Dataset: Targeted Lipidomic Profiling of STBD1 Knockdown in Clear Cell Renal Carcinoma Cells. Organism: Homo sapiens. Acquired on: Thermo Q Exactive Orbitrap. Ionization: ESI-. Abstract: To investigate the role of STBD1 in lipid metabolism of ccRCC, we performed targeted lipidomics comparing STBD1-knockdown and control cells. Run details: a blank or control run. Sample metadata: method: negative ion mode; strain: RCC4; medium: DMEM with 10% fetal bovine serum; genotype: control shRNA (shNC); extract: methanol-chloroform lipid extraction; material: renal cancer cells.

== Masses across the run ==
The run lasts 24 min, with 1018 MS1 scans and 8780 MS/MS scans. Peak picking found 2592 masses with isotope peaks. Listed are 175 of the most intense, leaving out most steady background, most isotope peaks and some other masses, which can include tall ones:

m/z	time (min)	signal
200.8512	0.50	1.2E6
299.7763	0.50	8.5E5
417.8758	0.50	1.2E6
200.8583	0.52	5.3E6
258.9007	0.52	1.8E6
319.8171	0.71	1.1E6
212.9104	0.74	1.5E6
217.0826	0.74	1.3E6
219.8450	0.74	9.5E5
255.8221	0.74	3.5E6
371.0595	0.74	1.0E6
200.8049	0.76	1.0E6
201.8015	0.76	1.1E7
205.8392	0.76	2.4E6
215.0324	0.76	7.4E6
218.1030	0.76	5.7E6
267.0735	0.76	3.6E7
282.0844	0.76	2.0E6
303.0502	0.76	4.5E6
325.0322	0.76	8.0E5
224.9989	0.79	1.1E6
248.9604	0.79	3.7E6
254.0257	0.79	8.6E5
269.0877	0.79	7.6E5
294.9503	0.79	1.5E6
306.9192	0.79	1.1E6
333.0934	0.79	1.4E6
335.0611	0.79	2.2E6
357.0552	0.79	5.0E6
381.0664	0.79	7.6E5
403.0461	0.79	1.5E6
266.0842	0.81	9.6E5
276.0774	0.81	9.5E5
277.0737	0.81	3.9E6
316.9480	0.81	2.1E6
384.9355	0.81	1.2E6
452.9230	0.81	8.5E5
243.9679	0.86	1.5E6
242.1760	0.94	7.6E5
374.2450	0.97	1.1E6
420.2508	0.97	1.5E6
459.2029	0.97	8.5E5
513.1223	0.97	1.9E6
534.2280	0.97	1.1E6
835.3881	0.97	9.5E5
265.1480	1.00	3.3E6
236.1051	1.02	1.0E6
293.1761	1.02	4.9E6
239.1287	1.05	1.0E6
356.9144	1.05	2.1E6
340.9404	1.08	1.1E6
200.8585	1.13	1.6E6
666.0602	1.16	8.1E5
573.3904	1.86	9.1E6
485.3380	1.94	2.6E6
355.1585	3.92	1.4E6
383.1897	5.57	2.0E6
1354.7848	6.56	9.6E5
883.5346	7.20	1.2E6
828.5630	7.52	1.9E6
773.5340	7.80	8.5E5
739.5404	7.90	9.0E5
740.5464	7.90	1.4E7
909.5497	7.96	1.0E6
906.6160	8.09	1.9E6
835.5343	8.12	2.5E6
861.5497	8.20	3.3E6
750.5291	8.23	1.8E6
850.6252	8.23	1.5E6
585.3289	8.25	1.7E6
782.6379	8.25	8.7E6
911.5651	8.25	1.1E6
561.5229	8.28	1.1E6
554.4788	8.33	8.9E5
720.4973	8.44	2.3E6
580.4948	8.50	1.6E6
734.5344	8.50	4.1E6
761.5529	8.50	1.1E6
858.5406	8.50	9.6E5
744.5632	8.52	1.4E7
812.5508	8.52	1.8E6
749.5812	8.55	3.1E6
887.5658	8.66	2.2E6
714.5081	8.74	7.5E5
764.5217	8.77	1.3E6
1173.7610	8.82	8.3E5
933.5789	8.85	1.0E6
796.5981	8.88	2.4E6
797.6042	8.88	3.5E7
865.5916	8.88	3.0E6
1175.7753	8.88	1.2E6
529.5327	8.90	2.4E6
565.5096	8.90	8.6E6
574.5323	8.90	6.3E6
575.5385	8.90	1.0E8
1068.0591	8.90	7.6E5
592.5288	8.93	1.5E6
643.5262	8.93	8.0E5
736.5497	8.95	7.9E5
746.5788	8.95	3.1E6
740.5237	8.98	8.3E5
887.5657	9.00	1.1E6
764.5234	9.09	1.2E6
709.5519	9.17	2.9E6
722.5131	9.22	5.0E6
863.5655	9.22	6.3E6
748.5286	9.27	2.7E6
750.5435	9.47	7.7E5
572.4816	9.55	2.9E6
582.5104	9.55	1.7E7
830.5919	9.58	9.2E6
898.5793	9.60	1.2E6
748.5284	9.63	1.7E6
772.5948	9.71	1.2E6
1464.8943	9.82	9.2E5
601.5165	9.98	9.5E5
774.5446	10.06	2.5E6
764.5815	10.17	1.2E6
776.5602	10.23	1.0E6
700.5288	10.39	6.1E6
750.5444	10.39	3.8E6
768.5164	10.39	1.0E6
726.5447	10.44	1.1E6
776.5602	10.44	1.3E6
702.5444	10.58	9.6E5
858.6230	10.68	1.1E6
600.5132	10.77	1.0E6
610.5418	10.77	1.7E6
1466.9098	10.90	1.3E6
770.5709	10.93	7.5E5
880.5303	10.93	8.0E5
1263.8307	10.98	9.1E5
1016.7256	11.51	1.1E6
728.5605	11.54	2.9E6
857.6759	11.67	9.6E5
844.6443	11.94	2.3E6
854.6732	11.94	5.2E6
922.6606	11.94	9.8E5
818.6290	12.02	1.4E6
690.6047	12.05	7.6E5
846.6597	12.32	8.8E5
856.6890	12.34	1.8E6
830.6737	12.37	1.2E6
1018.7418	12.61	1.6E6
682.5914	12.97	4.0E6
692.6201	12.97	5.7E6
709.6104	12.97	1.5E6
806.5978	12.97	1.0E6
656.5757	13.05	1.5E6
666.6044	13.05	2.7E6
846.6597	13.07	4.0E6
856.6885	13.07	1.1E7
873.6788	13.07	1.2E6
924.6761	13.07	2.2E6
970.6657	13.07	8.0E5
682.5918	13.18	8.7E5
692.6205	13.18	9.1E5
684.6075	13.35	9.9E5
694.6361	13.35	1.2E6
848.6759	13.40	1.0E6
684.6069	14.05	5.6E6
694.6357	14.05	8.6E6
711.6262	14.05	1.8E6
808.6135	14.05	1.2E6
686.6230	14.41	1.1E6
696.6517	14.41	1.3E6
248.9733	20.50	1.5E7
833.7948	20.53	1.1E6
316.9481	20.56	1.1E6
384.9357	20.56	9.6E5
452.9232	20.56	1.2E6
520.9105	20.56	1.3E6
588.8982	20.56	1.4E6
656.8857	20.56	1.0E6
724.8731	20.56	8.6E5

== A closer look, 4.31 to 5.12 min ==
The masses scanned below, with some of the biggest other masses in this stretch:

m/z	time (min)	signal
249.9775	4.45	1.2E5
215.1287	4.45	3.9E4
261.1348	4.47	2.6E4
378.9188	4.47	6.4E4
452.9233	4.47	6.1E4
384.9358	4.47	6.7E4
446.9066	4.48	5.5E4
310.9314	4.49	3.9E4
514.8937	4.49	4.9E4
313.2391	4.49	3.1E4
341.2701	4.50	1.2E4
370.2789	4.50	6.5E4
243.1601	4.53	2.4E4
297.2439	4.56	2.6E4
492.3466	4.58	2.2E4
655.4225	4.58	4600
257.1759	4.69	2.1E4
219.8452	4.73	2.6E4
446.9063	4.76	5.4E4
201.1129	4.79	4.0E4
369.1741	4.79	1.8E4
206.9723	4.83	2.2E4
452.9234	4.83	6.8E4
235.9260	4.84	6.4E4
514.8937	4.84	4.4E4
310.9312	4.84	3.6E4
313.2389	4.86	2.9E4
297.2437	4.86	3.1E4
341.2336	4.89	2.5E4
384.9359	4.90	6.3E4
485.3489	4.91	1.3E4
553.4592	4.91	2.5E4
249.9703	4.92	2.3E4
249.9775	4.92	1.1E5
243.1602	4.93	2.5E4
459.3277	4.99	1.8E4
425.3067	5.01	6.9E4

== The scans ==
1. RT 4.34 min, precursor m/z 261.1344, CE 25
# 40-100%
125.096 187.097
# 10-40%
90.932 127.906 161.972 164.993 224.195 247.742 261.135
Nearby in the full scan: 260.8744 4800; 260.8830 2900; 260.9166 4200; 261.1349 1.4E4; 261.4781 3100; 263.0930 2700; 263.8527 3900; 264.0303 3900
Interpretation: The ion is C12H21O6-. The spectrum may be mixed.

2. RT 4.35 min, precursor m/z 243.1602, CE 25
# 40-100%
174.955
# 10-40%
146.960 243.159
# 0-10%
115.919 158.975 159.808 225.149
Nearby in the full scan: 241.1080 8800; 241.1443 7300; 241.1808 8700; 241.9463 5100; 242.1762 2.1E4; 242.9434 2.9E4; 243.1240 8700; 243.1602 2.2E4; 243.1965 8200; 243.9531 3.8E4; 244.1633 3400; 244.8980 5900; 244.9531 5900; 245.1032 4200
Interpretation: Best ion formula, uncertain: C13H23O4-. Much of the strong signal is not assigned to this ion. The spectrum may be mixed.

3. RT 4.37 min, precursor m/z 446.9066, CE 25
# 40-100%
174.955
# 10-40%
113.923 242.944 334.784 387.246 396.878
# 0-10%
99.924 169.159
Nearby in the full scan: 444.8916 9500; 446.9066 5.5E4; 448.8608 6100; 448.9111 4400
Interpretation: Likely inorganic or metal-containing ion.

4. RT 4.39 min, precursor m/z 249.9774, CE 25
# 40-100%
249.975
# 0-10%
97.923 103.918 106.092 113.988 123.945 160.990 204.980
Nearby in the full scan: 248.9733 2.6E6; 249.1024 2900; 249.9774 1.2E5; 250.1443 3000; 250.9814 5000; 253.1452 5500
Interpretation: Likely inorganic or metal-containing ion.

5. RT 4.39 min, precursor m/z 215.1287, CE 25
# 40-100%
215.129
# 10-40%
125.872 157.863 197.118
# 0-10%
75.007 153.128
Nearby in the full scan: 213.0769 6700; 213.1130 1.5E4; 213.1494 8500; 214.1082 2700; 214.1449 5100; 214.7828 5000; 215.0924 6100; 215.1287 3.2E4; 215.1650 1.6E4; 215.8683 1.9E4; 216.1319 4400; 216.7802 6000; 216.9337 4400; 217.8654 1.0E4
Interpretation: C11H19O4-; most likely C11H20O4 as [M-H]-. No structure assigned.

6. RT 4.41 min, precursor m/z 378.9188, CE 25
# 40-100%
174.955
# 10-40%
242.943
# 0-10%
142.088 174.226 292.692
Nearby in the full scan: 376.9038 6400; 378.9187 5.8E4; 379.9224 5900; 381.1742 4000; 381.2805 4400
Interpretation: Likely inorganic or metal-containing ion.

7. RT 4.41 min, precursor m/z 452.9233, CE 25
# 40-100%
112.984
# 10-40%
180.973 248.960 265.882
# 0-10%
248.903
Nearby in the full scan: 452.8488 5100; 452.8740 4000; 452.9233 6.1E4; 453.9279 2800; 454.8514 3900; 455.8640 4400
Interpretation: Likely inorganic or metal-containing ion.

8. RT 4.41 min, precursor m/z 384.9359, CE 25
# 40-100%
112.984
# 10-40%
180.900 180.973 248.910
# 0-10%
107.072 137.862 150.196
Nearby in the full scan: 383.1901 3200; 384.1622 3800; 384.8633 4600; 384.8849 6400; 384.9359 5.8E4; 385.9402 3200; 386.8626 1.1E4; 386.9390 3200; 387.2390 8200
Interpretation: Reads as salt cluster ion (C6O6F9Na2-).

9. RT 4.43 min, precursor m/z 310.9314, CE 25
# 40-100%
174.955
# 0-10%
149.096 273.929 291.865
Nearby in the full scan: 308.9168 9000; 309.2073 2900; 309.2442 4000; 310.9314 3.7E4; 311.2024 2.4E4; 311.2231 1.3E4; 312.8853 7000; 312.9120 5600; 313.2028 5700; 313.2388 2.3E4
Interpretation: Likely inorganic or metal-containing ion.

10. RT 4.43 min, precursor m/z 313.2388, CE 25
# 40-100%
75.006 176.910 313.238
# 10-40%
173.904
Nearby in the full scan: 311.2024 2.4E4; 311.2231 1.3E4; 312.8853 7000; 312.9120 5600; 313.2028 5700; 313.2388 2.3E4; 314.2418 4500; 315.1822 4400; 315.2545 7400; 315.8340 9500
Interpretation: Best ion formula, uncertain: C18H33O4-. Much of the strong signal is not assigned to this ion.

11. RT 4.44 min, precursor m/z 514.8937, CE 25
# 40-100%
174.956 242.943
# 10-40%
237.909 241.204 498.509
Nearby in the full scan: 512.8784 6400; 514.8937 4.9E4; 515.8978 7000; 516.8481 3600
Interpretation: Likely inorganic or metal-containing ion.

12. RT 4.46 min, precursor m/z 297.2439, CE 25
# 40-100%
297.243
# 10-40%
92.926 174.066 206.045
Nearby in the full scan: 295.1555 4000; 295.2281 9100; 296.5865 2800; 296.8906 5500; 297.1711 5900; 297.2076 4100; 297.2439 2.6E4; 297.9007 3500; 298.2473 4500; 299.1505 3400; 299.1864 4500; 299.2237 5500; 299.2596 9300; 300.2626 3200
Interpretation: Best ion formula, uncertain: C18H33O3-.

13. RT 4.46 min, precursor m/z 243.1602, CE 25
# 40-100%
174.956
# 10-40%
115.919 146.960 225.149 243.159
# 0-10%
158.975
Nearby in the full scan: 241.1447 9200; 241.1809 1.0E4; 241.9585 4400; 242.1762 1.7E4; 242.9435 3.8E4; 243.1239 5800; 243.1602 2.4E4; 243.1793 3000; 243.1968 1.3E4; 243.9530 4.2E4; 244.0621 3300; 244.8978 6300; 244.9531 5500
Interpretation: Best ion formula, uncertain: C13H23O4-. Much of the strong signal is not assigned to this ion. The spectrum may be mixed.

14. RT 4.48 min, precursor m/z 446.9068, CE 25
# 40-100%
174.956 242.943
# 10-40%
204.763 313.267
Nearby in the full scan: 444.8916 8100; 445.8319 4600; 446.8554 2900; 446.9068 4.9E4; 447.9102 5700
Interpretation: Likely inorganic or metal-containing ion.

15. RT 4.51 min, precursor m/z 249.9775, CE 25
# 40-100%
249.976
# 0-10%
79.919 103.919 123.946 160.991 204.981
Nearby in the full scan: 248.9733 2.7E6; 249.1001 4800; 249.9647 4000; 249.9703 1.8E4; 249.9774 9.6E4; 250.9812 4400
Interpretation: Likely inorganic or metal-containing ion.

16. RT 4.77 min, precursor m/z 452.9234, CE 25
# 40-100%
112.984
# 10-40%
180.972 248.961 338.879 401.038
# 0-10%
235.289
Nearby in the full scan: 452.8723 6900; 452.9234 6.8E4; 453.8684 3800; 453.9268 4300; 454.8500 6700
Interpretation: Likely inorganic or metal-containing ion.

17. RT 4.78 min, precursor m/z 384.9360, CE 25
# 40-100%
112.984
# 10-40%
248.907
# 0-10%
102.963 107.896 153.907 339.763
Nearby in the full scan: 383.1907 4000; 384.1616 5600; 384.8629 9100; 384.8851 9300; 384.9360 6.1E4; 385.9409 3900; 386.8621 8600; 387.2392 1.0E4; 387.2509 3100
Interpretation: Likely inorganic or metal-containing ion.

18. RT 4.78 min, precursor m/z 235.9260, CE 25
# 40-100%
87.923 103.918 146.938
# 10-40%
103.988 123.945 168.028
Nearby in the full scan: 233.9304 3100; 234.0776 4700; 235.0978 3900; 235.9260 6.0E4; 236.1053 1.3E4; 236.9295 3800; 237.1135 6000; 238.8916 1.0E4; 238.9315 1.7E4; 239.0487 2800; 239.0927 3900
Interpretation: Likely inorganic or metal-containing ion.

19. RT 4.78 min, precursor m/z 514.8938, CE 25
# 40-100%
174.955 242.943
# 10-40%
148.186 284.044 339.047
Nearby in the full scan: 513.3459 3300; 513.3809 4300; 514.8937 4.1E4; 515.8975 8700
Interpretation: Likely inorganic or metal-containing ion.

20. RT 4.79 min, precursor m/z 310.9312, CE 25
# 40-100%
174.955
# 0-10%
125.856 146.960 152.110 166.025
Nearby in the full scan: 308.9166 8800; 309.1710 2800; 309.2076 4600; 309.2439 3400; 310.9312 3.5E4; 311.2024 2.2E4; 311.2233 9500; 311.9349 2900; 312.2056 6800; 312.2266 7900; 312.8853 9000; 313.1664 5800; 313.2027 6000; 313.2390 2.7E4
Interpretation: Likely inorganic or metal-containing ion.

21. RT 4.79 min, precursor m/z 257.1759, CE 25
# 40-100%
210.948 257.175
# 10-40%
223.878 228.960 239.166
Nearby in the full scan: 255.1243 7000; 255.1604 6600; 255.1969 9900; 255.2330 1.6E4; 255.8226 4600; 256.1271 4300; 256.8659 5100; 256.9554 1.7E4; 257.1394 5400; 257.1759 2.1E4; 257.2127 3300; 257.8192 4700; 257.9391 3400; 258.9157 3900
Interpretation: Best ion formula, uncertain: C14H25O4-. The spectrum may be mixed.

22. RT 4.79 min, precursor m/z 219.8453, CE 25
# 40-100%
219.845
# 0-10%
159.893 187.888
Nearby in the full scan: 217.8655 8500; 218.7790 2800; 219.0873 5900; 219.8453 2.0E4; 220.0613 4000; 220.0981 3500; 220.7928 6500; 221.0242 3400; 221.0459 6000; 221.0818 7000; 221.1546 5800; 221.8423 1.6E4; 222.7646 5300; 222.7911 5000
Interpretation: Likely inorganic or metal-containing ion. This scan alone may not settle the call.

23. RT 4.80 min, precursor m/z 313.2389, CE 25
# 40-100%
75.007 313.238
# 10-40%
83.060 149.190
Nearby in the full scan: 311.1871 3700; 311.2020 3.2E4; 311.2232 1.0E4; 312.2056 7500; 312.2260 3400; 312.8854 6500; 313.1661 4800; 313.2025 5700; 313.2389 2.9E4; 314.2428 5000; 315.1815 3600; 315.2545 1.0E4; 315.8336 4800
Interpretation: Best ion formula, uncertain: C18H33O4-. This scan alone may not settle the call. Much of the strong signal is not assigned to this ion.

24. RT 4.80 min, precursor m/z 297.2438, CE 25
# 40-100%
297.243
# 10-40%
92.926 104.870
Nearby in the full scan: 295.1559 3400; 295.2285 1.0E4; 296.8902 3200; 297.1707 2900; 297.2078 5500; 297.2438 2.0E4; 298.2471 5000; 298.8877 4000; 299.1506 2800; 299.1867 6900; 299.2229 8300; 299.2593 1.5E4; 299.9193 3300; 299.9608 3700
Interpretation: Best ion formula, uncertain: C18H33O3-. This scan alone may not settle the call.

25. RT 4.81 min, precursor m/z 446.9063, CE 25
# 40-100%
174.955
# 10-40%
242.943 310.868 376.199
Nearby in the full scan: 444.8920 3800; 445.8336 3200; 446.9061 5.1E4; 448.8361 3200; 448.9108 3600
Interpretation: Likely inorganic or metal-containing ion.

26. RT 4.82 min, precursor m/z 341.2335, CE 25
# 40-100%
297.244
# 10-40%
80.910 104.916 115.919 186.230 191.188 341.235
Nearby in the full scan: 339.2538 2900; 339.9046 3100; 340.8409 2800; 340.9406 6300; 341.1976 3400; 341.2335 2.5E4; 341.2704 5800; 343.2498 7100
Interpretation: Best ion formula, uncertain: C19H33O5-.

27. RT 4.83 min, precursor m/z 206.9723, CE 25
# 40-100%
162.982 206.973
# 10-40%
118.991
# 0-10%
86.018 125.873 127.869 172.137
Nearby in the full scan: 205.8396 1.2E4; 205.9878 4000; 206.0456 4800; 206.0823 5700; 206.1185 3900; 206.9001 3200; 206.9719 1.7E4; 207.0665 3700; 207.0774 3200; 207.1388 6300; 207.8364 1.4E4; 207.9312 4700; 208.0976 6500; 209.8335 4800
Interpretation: Likely inorganic or metal-containing ion.

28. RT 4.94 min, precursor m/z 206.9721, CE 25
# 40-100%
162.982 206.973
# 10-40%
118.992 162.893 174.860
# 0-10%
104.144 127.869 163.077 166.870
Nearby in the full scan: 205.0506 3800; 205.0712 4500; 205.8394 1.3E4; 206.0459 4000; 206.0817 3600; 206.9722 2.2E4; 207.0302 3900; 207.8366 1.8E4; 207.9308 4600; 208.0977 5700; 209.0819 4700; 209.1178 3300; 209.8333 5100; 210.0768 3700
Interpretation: Likely inorganic or metal-containing ion.

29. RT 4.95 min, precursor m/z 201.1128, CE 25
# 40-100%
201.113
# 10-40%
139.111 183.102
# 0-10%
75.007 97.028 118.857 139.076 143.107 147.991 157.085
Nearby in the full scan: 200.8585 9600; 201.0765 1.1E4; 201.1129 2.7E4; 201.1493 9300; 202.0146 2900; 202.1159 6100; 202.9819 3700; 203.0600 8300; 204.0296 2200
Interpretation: Best ion formula, uncertain: C10H17O4-. The spectrum may be mixed.

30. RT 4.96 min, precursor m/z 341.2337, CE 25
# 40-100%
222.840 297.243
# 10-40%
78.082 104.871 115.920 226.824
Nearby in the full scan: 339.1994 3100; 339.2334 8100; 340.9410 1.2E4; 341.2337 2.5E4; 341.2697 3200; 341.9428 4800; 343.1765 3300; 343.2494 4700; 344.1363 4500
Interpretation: Best ion formula, uncertain: C19H33O5-. Much of the strong signal is not assigned to this ion.

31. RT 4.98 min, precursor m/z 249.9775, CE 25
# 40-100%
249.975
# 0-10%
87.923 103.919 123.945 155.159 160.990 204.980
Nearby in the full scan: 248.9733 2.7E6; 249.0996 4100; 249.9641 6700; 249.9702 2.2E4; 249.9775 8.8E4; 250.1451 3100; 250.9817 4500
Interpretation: Likely inorganic or metal-containing ion.

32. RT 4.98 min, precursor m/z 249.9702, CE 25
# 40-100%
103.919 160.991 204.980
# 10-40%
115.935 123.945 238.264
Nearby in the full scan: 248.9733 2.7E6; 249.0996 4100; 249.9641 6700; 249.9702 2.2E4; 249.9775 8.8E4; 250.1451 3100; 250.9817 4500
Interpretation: Likely inorganic or metal-containing ion. The spectrum may be mixed.

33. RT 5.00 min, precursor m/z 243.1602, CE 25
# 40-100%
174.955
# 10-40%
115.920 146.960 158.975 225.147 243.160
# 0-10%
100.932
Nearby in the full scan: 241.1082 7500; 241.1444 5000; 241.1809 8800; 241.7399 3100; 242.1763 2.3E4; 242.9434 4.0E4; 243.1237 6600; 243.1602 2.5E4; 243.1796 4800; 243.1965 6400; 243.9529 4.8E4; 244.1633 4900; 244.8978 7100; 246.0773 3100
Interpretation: Best ion formula, uncertain: C13H23O4-. Much of the strong signal is not assigned to this ion. The spectrum may be mixed.

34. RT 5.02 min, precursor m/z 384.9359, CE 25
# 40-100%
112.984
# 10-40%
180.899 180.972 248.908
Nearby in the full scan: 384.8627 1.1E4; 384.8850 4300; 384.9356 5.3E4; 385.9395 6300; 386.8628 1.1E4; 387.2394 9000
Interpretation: Reads as salt cluster ion (C6O6F9Na2-).

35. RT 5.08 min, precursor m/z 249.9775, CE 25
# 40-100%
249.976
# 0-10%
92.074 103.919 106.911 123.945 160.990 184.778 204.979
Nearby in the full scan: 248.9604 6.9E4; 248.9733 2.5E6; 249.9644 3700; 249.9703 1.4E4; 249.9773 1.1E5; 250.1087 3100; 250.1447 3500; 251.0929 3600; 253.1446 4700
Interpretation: Likely inorganic or metal-containing ion.

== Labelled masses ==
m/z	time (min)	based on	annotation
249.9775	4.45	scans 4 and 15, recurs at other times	probably an inorganic or metal-containing ion (perhaps background, or a peak's tail)
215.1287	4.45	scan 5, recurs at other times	probably C11H20O4 [M-H]- (perhaps background, or a peak's tail)
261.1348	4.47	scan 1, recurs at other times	probably C12H21O6- (the spectrum may be mixed) (perhaps background, or a peak's tail)
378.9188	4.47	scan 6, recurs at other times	probably an inorganic or metal-containing ion (perhaps background, or a peak's tail)
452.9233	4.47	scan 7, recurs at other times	probably an inorganic or metal-containing ion (perhaps background, or a peak's tail)
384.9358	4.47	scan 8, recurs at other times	probably a salt cluster ion (perhaps background, or a peak's tail)
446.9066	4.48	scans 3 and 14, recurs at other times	probably an inorganic or metal-containing ion (perhaps background, or a peak's tail)
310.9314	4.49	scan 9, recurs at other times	probably an inorganic or metal-containing ion (perhaps background, or a peak's tail)
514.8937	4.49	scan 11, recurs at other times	probably an inorganic or metal-containing ion (perhaps background, or a peak's tail)
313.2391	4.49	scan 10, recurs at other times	tentatively C18H33O4- (the spectrum may be mixed) (perhaps background, or a peak's tail)
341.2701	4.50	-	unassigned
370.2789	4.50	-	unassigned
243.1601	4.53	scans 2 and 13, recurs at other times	tentatively C13H23O4- (the spectrum may be mixed) (perhaps background, or a peak's tail)
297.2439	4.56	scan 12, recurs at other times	tentatively C18H33O3- (perhaps background, or a peak's tail)
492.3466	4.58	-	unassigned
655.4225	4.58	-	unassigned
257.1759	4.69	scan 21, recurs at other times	tentatively C14H25O4- (the spectrum may be mixed) (perhaps background, or a peak's tail)
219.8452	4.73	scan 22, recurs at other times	probably an inorganic or metal-containing ion (perhaps background, or a peak's tail)
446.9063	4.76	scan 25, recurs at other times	probably an inorganic or metal-containing ion (perhaps background, or a peak's tail)
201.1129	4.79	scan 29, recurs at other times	tentatively C10H17O4- (the spectrum may be mixed) (perhaps background, or a peak's tail)
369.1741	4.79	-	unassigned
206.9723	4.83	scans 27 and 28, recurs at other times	probably an inorganic or metal-containing ion (perhaps background, or a peak's tail)
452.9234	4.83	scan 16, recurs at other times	probably an inorganic or metal-containing ion (perhaps background, or a peak's tail)
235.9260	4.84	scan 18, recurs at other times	probably an inorganic or metal-containing ion (perhaps background, or a peak's tail)
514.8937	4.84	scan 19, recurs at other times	probably an inorganic or metal-containing ion (perhaps background, or a peak's tail)
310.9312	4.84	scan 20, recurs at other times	probably an inorganic or metal-containing ion (perhaps background, or a peak's tail)
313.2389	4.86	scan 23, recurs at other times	tentatively C18H33O4- (the spectrum may be mixed) (perhaps background, or a peak's tail)
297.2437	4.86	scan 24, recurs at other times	tentatively C18H33O3- (perhaps background, or a peak's tail)
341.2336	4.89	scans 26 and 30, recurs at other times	tentatively C19H33O5- (perhaps background, or a peak's tail)
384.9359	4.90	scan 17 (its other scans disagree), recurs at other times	probably an inorganic or metal-containing ion (perhaps background, or a peak's tail)
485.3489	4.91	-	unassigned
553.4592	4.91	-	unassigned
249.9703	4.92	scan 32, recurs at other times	probably an inorganic or metal-containing ion (perhaps background, or a peak's tail)
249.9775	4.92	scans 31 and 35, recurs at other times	probably an inorganic or metal-containing ion (perhaps background, or a peak's tail)
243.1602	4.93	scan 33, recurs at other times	tentatively C13H23O4- (the spectrum may be mixed) (perhaps background, or a peak's tail)
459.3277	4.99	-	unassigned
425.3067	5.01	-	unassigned